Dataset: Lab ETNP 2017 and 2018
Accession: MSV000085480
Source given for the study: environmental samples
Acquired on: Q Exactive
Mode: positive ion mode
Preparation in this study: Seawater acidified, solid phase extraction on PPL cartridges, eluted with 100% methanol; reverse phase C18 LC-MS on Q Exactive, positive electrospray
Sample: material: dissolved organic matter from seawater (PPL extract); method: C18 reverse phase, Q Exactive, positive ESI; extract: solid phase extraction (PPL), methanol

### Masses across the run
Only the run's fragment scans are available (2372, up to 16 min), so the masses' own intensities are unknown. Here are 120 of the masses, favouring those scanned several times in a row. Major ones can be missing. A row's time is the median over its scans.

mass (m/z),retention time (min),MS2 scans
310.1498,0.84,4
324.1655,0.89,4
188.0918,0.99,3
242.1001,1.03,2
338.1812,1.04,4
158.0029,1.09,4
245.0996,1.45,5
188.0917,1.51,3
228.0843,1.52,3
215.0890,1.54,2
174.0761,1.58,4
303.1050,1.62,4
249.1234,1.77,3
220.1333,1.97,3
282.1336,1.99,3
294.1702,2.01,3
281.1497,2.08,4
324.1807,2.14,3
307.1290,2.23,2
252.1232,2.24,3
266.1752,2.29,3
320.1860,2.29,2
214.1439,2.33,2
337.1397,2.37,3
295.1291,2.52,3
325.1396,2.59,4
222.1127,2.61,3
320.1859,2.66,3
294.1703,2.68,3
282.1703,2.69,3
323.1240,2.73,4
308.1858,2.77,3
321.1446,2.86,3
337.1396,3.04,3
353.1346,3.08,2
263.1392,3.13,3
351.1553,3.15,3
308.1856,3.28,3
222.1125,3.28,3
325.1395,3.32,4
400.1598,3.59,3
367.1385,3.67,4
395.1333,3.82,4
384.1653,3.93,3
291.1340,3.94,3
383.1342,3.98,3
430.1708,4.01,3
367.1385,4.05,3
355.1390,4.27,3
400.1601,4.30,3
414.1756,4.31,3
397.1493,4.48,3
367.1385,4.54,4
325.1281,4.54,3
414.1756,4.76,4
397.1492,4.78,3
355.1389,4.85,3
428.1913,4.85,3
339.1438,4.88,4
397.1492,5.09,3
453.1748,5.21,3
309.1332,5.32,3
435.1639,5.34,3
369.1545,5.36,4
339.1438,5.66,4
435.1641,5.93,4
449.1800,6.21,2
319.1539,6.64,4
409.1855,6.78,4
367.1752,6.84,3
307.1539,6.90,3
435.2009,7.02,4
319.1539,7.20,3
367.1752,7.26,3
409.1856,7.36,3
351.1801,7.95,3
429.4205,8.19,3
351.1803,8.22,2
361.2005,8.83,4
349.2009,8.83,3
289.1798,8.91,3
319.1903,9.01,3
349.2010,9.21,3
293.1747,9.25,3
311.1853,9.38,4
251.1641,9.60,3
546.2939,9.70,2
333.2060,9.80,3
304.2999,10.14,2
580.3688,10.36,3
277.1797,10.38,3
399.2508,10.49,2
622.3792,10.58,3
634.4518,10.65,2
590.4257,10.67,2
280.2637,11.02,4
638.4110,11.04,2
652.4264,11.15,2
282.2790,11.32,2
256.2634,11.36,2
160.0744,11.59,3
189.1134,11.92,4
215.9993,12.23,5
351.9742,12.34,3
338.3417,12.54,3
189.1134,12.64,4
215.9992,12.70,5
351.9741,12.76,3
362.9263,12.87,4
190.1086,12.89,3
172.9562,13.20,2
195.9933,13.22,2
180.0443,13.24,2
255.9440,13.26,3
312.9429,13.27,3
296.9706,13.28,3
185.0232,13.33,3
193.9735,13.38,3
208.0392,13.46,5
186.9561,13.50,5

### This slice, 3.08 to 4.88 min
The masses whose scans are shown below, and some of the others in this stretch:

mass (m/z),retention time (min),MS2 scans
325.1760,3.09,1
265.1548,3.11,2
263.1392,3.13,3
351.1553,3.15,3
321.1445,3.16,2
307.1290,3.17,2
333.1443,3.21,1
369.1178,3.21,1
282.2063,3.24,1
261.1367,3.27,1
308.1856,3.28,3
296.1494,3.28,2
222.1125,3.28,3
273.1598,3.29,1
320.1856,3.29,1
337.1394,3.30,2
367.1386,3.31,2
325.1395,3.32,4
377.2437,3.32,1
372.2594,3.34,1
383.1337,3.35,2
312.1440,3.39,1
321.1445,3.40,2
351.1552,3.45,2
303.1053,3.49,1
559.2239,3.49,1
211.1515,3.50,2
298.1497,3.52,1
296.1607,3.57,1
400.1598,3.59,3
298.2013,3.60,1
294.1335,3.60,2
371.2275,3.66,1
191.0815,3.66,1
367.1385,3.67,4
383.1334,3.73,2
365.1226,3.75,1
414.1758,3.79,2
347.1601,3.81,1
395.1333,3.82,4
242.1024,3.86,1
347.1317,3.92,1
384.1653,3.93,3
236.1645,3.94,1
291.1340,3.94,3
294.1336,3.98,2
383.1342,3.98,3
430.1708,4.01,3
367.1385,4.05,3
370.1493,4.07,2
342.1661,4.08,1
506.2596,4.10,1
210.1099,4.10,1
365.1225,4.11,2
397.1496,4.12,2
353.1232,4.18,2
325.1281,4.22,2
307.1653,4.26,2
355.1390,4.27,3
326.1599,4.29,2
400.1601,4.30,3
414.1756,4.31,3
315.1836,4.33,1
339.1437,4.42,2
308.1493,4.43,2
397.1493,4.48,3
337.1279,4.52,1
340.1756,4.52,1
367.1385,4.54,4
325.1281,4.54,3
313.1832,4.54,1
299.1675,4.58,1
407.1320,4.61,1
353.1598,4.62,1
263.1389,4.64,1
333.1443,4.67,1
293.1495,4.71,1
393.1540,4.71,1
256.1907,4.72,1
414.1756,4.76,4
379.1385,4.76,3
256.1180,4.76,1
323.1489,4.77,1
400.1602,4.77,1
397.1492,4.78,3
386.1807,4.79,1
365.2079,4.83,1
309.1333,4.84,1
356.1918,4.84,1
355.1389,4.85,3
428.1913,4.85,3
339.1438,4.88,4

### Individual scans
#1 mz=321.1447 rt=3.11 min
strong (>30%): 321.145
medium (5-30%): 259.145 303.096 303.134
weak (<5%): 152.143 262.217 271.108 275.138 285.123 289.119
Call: Composition C16H21N2O5+; not identified further. A better scan would help confirm this. (p = 0.92).
Fragment ions: 152.143 C10H18N+; 259.145 C15H19N2O2+ (CH2O3 lost); 271.108 C15H15N2O3+; 275.138 C15H19N2O3+ (CH2O2 lost); 285.123 C16H17N2O3+ (2 H2O lost); 289.119 C15H17N2O4+ (CH4O lost); 303.134 C16H19N2O4+ (H2O lost); 321.145 C16H21N2O5+ precursor

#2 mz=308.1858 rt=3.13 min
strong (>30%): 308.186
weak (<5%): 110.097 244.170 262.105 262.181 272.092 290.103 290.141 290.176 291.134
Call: Ion formula probably C17H26NO4+. (p = 0.86).
Fragment ions: 110.097 C7H12N+; 244.170 C16H22NO+ (CH2O2 + H2O lost); 262.181 C16H24NO2+ (CH2O2 lost); 290.176 C17H24NO3+ (H2O lost); 308.186 C17H26NO4+ precursor

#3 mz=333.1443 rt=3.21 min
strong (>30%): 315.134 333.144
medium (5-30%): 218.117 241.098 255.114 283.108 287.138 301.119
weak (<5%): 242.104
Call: Composition C17H21N2O5+; not identified further. (p = 1.00).
Fragment ions: 218.117 C13H16NO2+; 241.098 C14H13N2O2+ (C3H8O3 lost); 283.108 C16H15N2O3+; 301.119 C16H17N2O4+ (CH4O lost); 315.134 C17H19N2O4+ (H2O lost); 333.144 C17H21N2O5+ precursor

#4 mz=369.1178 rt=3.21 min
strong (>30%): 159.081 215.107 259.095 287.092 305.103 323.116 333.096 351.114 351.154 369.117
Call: Ion formula probably C17H21O9+. (p = 0.68).
Fragment ions: 159.081 C11H11O+; 215.107 C14H15O2+; 287.092 C16H15O5+; 305.103 C16H17O6+ (CH2O2 + H2O lost); 333.096 C17H17O7+ (2 H2O lost); 369.117 C17H21O9+ precursor

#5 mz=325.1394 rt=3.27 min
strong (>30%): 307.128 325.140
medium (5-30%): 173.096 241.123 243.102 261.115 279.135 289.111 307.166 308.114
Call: Composition C15H21N2O6+; not identified further. (p = 1.00).
Fragment ions: 173.096 C12H13O+; 279.135 C14H19N2O4+ (CH2O2 lost); 308.114 C15H18NO6+ (NH3 lost); 325.140 C15H21N2O6+ precursor

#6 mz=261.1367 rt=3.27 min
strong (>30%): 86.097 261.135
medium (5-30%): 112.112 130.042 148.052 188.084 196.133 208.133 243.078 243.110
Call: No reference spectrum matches. No confident formula. By mass alone: 112.112 C7H14N+, 86.097 C5H12N+. Often a marker: 86.097 (leucine or isoleucine immonium); isomers are possible.

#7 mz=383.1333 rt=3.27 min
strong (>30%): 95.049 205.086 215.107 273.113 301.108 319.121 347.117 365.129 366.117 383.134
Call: Ion C18H23O9+, likely [M+H]+ of C18H22O9; structure open. (p = 0.92).
Fragment ions: 95.049 C6H7O+; 205.086 C12H13O3+; 215.107 C14H15O2+; 383.134 C18H23O9+ precursor

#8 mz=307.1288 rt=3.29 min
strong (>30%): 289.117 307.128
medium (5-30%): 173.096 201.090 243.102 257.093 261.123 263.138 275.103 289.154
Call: Ion formula probably C15H19N2O5+. (p = 0.85).
Fragment ions: 173.096 C12H13O+; 257.093 C14H13N2O3+; 261.123 C14H17N2O3+ (CH2O2 lost); 275.103 C14H15N2O4+ (CH4O lost); 307.128 C15H19N2O5+ precursor

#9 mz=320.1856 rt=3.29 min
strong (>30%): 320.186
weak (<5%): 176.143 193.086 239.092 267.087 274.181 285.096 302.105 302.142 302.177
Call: Composition C18H26NO4+; not identified further.

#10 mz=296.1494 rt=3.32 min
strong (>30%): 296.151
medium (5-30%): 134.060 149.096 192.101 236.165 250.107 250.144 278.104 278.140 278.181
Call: Ion C15H22NO5+, likely [M+H]+ of C15H21NO5; structure open. (p = 0.87).
Fragment ions: 134.060 C8H8NO+; 149.096 C10H13O+; 192.101 C11H14NO2+; 250.144 C14H20NO3+ (CH2O2 lost); 278.140 C15H20NO4+ (H2O lost); 296.151 C15H22NO5+ precursor

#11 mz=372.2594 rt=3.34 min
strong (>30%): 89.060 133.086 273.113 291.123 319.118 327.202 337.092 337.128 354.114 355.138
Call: Ion formula probably C16H38NO8+. A better scan would help confirm this. Some main peaks are unassigned, so the spectrum may be mixed.

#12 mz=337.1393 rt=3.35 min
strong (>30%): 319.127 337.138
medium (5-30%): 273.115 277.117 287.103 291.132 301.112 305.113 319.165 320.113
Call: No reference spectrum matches. No confident formula. Precursor loses NH3 to 320.113, CH4O to 305.113.

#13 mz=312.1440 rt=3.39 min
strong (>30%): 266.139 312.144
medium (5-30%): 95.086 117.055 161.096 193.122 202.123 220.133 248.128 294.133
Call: [M+H]+, C15H21NO6, C(=O)(O)C(C)C=CC=C(C)C1CNC(C(=O)O)C1CC(=O)O, 3-Pyrrolidineacetic acid, 2-carboxy-4-[(1Z,3E,5R)-5-carboxy-1-methyl-1,3-hexadien-1-yl]-, (2S,3S,4S)- [level 2]. Belongs to Carboxylic acids and derivatives.
Fragment ions: 95.086 C7H11+; 161.096 C11H13O+; 193.122 C12H17O2+; 202.123 C13H16NO+; 220.133 C13H18NO2+ (C2H4O4 lost); 248.128 C14H18NO3+ (CH2O2 + H2O lost); 266.139 C14H20NO4+ (CH2O2 lost); 294.133 C15H20NO5+ (H2O lost); 312.144 C15H22NO6+ precursor

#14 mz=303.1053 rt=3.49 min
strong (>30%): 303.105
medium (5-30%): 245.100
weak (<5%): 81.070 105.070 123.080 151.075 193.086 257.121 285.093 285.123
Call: Ion C11H20NaO8+, likely [M+Na]+ of C11H20O8; structure open. A better scan would help confirm this. (p = 0.83).
Fragment ions: 81.070 C6H9+; 105.070 C8H9+; 123.080 C8H11O+; 151.075 C9H11O2+; 245.100 C9H18NaO6+ (C2H2O2 lost); 303.105 C11H20NaO8+ precursor

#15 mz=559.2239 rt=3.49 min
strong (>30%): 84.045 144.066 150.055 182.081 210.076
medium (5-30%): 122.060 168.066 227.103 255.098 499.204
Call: Ion C23H35N4O12+, likely [M+H]+ of C23H34N4O12; structure open. (p = 0.90).
Fragment ions: 84.045 C4H6NO+; 122.060 C7H8NO+; 144.066 C6H10NO3+; 150.055 C8H8NO2+; 168.066 C8H10NO3+; 182.081 C9H12NO3+; 210.076 C10H12NO4+; 227.103 C10H15N2O4+; 255.098 C11H15N2O5+; 499.204 C21H31N4O10+ (C2H4O2 lost)

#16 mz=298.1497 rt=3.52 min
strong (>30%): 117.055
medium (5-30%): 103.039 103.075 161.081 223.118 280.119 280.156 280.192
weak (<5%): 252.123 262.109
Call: Elutes with scan 14, and the two masses fit one molecule, C11H20O8, as [M+Na]+ there and [M+NH4]+ here. [M+NH4]+ of C11H20O8; best candidate, uncertain: COC(=O)COCCOCCOCCOCC(=O)O. (p = 0.54). Likely class: Carboxylic acids and derivatives.
Fragment ions: 103.039 C4H7O3+; 103.075 C5H11O2+; 117.055 C5H9O3+; 161.081 C7H13O4+; 223.118 C9H19O6+ (C2H5NO2 lost)
Possible structures for C11H20O8 [M+NH4]+ (probability): COC(=O)COCCOCCOCCOCC(=O)O: 54%; none of these: 46%

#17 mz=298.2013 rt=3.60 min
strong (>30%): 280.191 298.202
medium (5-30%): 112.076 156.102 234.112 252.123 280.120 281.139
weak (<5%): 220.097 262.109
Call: Ion C16H28NO4+, likely [M+H]+ of C16H27NO4; structure open. (p = 0.83).
Fragment ions: 112.076 C6H10NO+; 156.102 C8H14NO2+; 280.191 C16H26NO3+ (H2O lost); 298.202 C16H28NO4+ precursor

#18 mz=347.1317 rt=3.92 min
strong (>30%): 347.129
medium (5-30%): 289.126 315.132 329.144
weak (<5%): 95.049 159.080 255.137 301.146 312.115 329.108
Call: Ion C13H24NaO9+, likely [M+Na]+ of C13H24O9; structure open. Another ion of the same compound would help confirm this. (p = 0.80).
Fragment ions: 95.049 C6H7O+; 159.080 C11H11O+; 289.126 C11H22NaO7+ (C2H2O2 lost); 347.129 C13H24NaO9+ precursor

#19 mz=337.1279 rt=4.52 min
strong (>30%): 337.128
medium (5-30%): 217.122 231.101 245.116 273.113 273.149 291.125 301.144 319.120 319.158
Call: Composition C17H21O7+; not identified further. (p = 0.98).
Fragment ions: 217.122 C14H17O2+; 231.101 C14H15O3+; 273.113 C16H17O4+ (CH2O2 + H2O lost); 337.128 C17H21O7+ precursor

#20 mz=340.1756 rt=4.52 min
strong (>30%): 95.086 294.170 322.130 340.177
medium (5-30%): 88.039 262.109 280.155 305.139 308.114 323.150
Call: Ion C17H26NO6+, likely [M+H]+ of C17H25NO6; structure open. (p = 0.84).
Fragment ions: 88.039 C3H6NO2+; 95.086 C7H11+; 280.155 C15H22NO4+ (C2H4O2 lost); 294.170 C16H24NO4+ (CH2O2 lost); 305.139 C17H21O5+ (H2O + NH3 lost); 323.150 C17H23O6+ (NH3 lost); 340.177 C17H26NO6+ precursor

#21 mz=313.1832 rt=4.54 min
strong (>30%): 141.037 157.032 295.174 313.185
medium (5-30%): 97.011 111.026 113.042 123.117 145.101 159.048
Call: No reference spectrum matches. No confident formula. Precursor loses H2O to 295.174. By mass alone: 123.117 C9H15+.

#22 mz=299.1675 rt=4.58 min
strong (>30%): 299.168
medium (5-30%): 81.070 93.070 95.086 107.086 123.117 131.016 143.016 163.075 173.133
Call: Ion formula probably C16H27O3S+. (p = 0.75).
Fragment ions: 81.070 C6H9+; 93.070 C7H9+; 95.086 C7H11+; 107.086 C8H11+; 123.117 C9H15+; 131.016 C5H7O2S+; 143.016 C6H7O2S+; 163.075 C10H11O2+; 173.133 C13H17+; 299.168 C16H27O3S+ precursor

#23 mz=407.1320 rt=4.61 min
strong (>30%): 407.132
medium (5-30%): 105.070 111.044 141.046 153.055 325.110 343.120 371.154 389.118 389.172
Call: Ion formula probably C20H23O9+. A better scan would help confirm this. (p = 0.81).
Fragment ions: 105.070 C8H9+; 111.044 C6H7O2+; 153.055 C8H9O3+; 407.132 C20H23O9+ precursor

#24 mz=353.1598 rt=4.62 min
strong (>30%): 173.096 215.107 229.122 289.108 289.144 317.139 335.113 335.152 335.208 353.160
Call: Ion C18H25O7+, likely [M+H]+ of C18H24O7; structure open. (p = 0.95).
Fragment ions: 173.096 C12H13O+; 215.107 C14H15O2+; 229.122 C15H17O2+; 289.108 C16H17O5+; 289.144 C17H21O4+ (CH2O2 + H2O lost); 317.139 C18H21O5+ (2 H2O lost); 353.160 C18H25O7+ precursor

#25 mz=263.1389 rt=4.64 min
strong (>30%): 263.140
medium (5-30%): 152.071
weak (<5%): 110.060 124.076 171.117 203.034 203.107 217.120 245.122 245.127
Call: Composition C14H19N2O3+; not identified further. A better scan would help confirm this. (p = 0.94).
Fragment ions: 110.060 C6H8NO+; 124.076 C7H10NO+; 152.071 C8H10NO2+; 171.117 C13H15+ (CH4N2O3 lost); 203.107 C13H15O2+ (CH4N2O lost); 263.140 C14H19N2O3+ precursor

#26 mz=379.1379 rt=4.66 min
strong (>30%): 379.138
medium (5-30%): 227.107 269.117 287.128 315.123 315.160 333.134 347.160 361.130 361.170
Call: Composition C19H23O8+; not identified further. (p = 0.98).
Fragment ions: 227.107 C15H15O2+; 269.117 C17H17O3+; 287.128 C17H19O4+ (C2H4O4 lost); 315.123 C18H19O5+ (CH2O2 + H2O lost); 333.134 C18H21O6+ (CH2O2 lost); 379.138 C19H23O8+ precursor

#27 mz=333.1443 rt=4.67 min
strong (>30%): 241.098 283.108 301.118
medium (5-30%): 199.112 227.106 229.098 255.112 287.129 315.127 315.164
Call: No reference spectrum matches. No confident formula. Precursor loses CH4O to 301.118.

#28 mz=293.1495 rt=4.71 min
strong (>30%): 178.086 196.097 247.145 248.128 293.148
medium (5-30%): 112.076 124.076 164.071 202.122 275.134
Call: Ion C15H21N2O4+, likely [M+H]+ of C15H20N2O4; structure open. (p = 0.72).
Fragment ions: 112.076 C6H10NO+; 124.076 C7H10NO+; 164.071 C9H10NO2+; 178.086 C10H12NO2+; 196.097 C10H14NO3+ (C5H7NO lost); 202.122 C13H16NO+ (C2H5NO3 lost); 248.128 C14H18NO3+ (CH3NO lost); 293.148 C15H21N2O4+ precursor

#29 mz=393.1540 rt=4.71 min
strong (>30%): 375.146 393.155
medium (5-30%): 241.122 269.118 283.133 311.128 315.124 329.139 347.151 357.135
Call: Composition C20H25O8+; not identified further. (p = 1.00).
Fragment ions: 241.122 C16H17O2+; 269.118 C17H17O3+; 283.133 C18H19O3+; 311.128 C19H19O4+; 329.139 C19H21O5+ (CH2O2 + H2O lost); 393.155 C20H25O8+ precursor

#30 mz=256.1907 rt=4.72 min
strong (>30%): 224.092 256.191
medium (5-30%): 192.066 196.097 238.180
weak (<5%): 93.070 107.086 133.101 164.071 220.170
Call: Composition C14H26NO3+; not identified further. A better scan would help confirm this.

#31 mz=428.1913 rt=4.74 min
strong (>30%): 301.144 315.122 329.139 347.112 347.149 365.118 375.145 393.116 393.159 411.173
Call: Ion C20H30NO9+, likely [M+NH4]+ of C20H26O9; structure open. (p = 0.96).
Fragment ions: 301.144 C18H21O4+; 315.122 C18H19O5+; 329.139 C19H21O5+; 347.112 C18H19O7+; 347.149 C19H23O6+; 375.145 C20H23O7+ (2 H2O + NH3 lost)

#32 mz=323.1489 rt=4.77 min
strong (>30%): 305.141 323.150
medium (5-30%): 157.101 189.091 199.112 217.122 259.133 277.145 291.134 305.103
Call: Ion C17H23O6+, likely [M+H]+ of C17H22O6; structure open. (p = 0.93).
Fragment ions: 157.101 C12H13+; 189.091 C12H13O2+; 199.112 C14H15O+; 217.122 C14H17O2+; 259.133 C16H19O3+ (CH2O2 + H2O lost); 323.150 C17H23O6+ precursor

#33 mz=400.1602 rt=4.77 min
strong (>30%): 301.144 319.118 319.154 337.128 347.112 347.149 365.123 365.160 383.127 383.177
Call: Ion C18H26NO9+, likely [M+NH4]+ of C18H22O9; structure open. (p = 0.96).
Fragment ions: 319.118 C17H19O6+; 337.128 C17H21O7+ (CH5NO2 lost); 347.112 C18H19O7+ (2 H2O + NH3 lost); 365.123 C18H21O8+ (H2O + NH3 lost)

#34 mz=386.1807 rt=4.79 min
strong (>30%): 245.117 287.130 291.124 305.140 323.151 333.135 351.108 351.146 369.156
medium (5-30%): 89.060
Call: Composition C18H28NO8+; not identified further. A better scan would help confirm this.

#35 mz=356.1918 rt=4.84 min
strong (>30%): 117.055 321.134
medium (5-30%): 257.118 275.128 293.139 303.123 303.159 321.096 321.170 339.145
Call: [M+NH4]+ of C14H26O9; a weak lead is COC(=O)COCCOCCOCCOCCOCC(=O)OC or something close to it.

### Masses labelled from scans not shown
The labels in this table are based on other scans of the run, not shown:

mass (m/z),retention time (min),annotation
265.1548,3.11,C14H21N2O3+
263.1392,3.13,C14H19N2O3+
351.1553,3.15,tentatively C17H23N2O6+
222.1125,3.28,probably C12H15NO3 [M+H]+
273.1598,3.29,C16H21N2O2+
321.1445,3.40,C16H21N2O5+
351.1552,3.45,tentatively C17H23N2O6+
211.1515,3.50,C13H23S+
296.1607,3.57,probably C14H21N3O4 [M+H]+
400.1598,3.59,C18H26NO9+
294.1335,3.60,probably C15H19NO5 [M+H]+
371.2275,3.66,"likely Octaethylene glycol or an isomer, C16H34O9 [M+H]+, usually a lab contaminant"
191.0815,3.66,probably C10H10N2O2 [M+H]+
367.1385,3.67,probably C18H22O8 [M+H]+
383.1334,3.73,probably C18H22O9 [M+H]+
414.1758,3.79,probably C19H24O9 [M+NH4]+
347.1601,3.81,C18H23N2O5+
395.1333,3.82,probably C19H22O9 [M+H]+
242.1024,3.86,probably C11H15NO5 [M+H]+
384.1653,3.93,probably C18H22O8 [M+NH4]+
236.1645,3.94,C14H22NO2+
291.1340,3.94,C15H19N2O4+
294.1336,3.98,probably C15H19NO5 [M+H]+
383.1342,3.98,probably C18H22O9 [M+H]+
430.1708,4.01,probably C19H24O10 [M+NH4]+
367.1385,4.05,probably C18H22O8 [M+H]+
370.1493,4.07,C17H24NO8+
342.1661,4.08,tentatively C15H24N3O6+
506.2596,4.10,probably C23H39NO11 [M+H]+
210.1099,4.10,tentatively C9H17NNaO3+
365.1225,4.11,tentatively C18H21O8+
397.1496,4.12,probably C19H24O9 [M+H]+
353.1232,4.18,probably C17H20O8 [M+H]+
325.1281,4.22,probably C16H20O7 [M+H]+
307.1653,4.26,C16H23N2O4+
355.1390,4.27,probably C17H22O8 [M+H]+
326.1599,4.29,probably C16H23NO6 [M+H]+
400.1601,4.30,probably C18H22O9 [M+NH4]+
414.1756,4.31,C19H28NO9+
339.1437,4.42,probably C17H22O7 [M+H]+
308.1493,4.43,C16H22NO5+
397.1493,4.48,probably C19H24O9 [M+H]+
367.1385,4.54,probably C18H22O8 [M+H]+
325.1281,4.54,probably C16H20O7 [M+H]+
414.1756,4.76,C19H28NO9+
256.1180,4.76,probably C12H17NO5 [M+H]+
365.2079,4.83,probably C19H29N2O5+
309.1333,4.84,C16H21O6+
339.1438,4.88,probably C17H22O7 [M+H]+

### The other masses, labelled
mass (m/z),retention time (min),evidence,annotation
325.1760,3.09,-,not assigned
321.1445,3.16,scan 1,probably C16H21N2O5+
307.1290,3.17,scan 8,tentatively C15H19N2O5+
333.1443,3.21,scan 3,C17H21N2O5+
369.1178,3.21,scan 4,tentatively C17H21O9+
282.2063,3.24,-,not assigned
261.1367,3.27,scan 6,not assigned
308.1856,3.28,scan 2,tentatively C17H26NO4+
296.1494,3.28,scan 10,probably C15H21NO5 [M+H]+
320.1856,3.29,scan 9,probably C18H26NO4+
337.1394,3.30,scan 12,not assigned
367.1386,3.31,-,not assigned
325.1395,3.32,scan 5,C15H21N2O6+
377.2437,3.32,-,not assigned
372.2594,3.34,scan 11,tentatively C16H38NO8+ (the spectrum may be mixed)
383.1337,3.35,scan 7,probably C18H22O9 [M+H]+
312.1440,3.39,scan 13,"putatively 3-Pyrrolidineacetic acid, 2-carboxy-4-[(1Z,3E,5R)-5-carboxy-1-methyl-1,3-hexadien-1-yl]-, (2S,3S,4S)-, C15H21NO6 [M+H]+"
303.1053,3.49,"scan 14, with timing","probably [M+Na]+ of the molecule that gives 298.1497 (tentatively COC(=O)COCCOCCOCCOCC(=O)O), usually a lab contaminant"
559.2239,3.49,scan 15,probably C23H34N4O12 [M+H]+
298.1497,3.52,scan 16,"tentatively COC(=O)COCCOCCOCCOCC(=O)O, C11H20O8 [M+NH4]+, usually a lab contaminant"
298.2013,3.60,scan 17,probably C16H27NO4 [M+H]+
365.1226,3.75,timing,probably [M+H-H2O]+ of the molecule that gives 383.1334 (C18H22O9)
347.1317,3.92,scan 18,probably C13H24O9 [M+Na]+
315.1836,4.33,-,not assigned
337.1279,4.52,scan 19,C17H21O7+
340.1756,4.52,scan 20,probably C17H25NO6 [M+H]+
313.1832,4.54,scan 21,not assigned
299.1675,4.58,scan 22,tentatively C16H27O3S+
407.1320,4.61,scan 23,tentatively C20H23O9+
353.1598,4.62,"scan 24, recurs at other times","probably C18H24O7 [M+H]+ (perhaps background, or a peak's tail)"
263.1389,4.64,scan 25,probably C14H19N2O3+
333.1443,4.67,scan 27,not assigned
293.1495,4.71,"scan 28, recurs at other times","probably C15H20N2O4 [M+H]+ (perhaps background, or a peak's tail)"
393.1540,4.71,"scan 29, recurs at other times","C20H25O8+ (perhaps background, or a peak's tail)"
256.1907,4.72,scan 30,probably C14H26NO3+
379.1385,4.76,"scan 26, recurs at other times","C19H23O8+ (perhaps background, or a peak's tail)"
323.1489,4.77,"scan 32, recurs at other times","probably C17H22O6 [M+H]+ (perhaps background, or a peak's tail)"
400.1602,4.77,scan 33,probably C18H22O9 [M+NH4]+
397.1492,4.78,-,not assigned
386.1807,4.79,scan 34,probably C18H28NO8+
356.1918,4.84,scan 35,"tentatively COC(=O)COCCOCCOCCOCCOCC(=O)OC or an isomer, C14H26O9 [M+NH4]+, usually a lab contaminant"
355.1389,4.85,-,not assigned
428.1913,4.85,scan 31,probably C20H26O9 [M+NH4]+

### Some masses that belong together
- At 3.52 min, 2 masses probably come from one molecule, tentatively COC(=O)COCCOCCOCCOCC(=O)O (C11H20O8), usually a lab contaminant: 298.1497 [M+NH4]+ and 303.1053 [M+Na]+.
- At 3.73 min, 2 masses probably come from one molecule, C18H22O9: 383.1334 [M+H]+ and 365.1226 [M+H-H2O]+.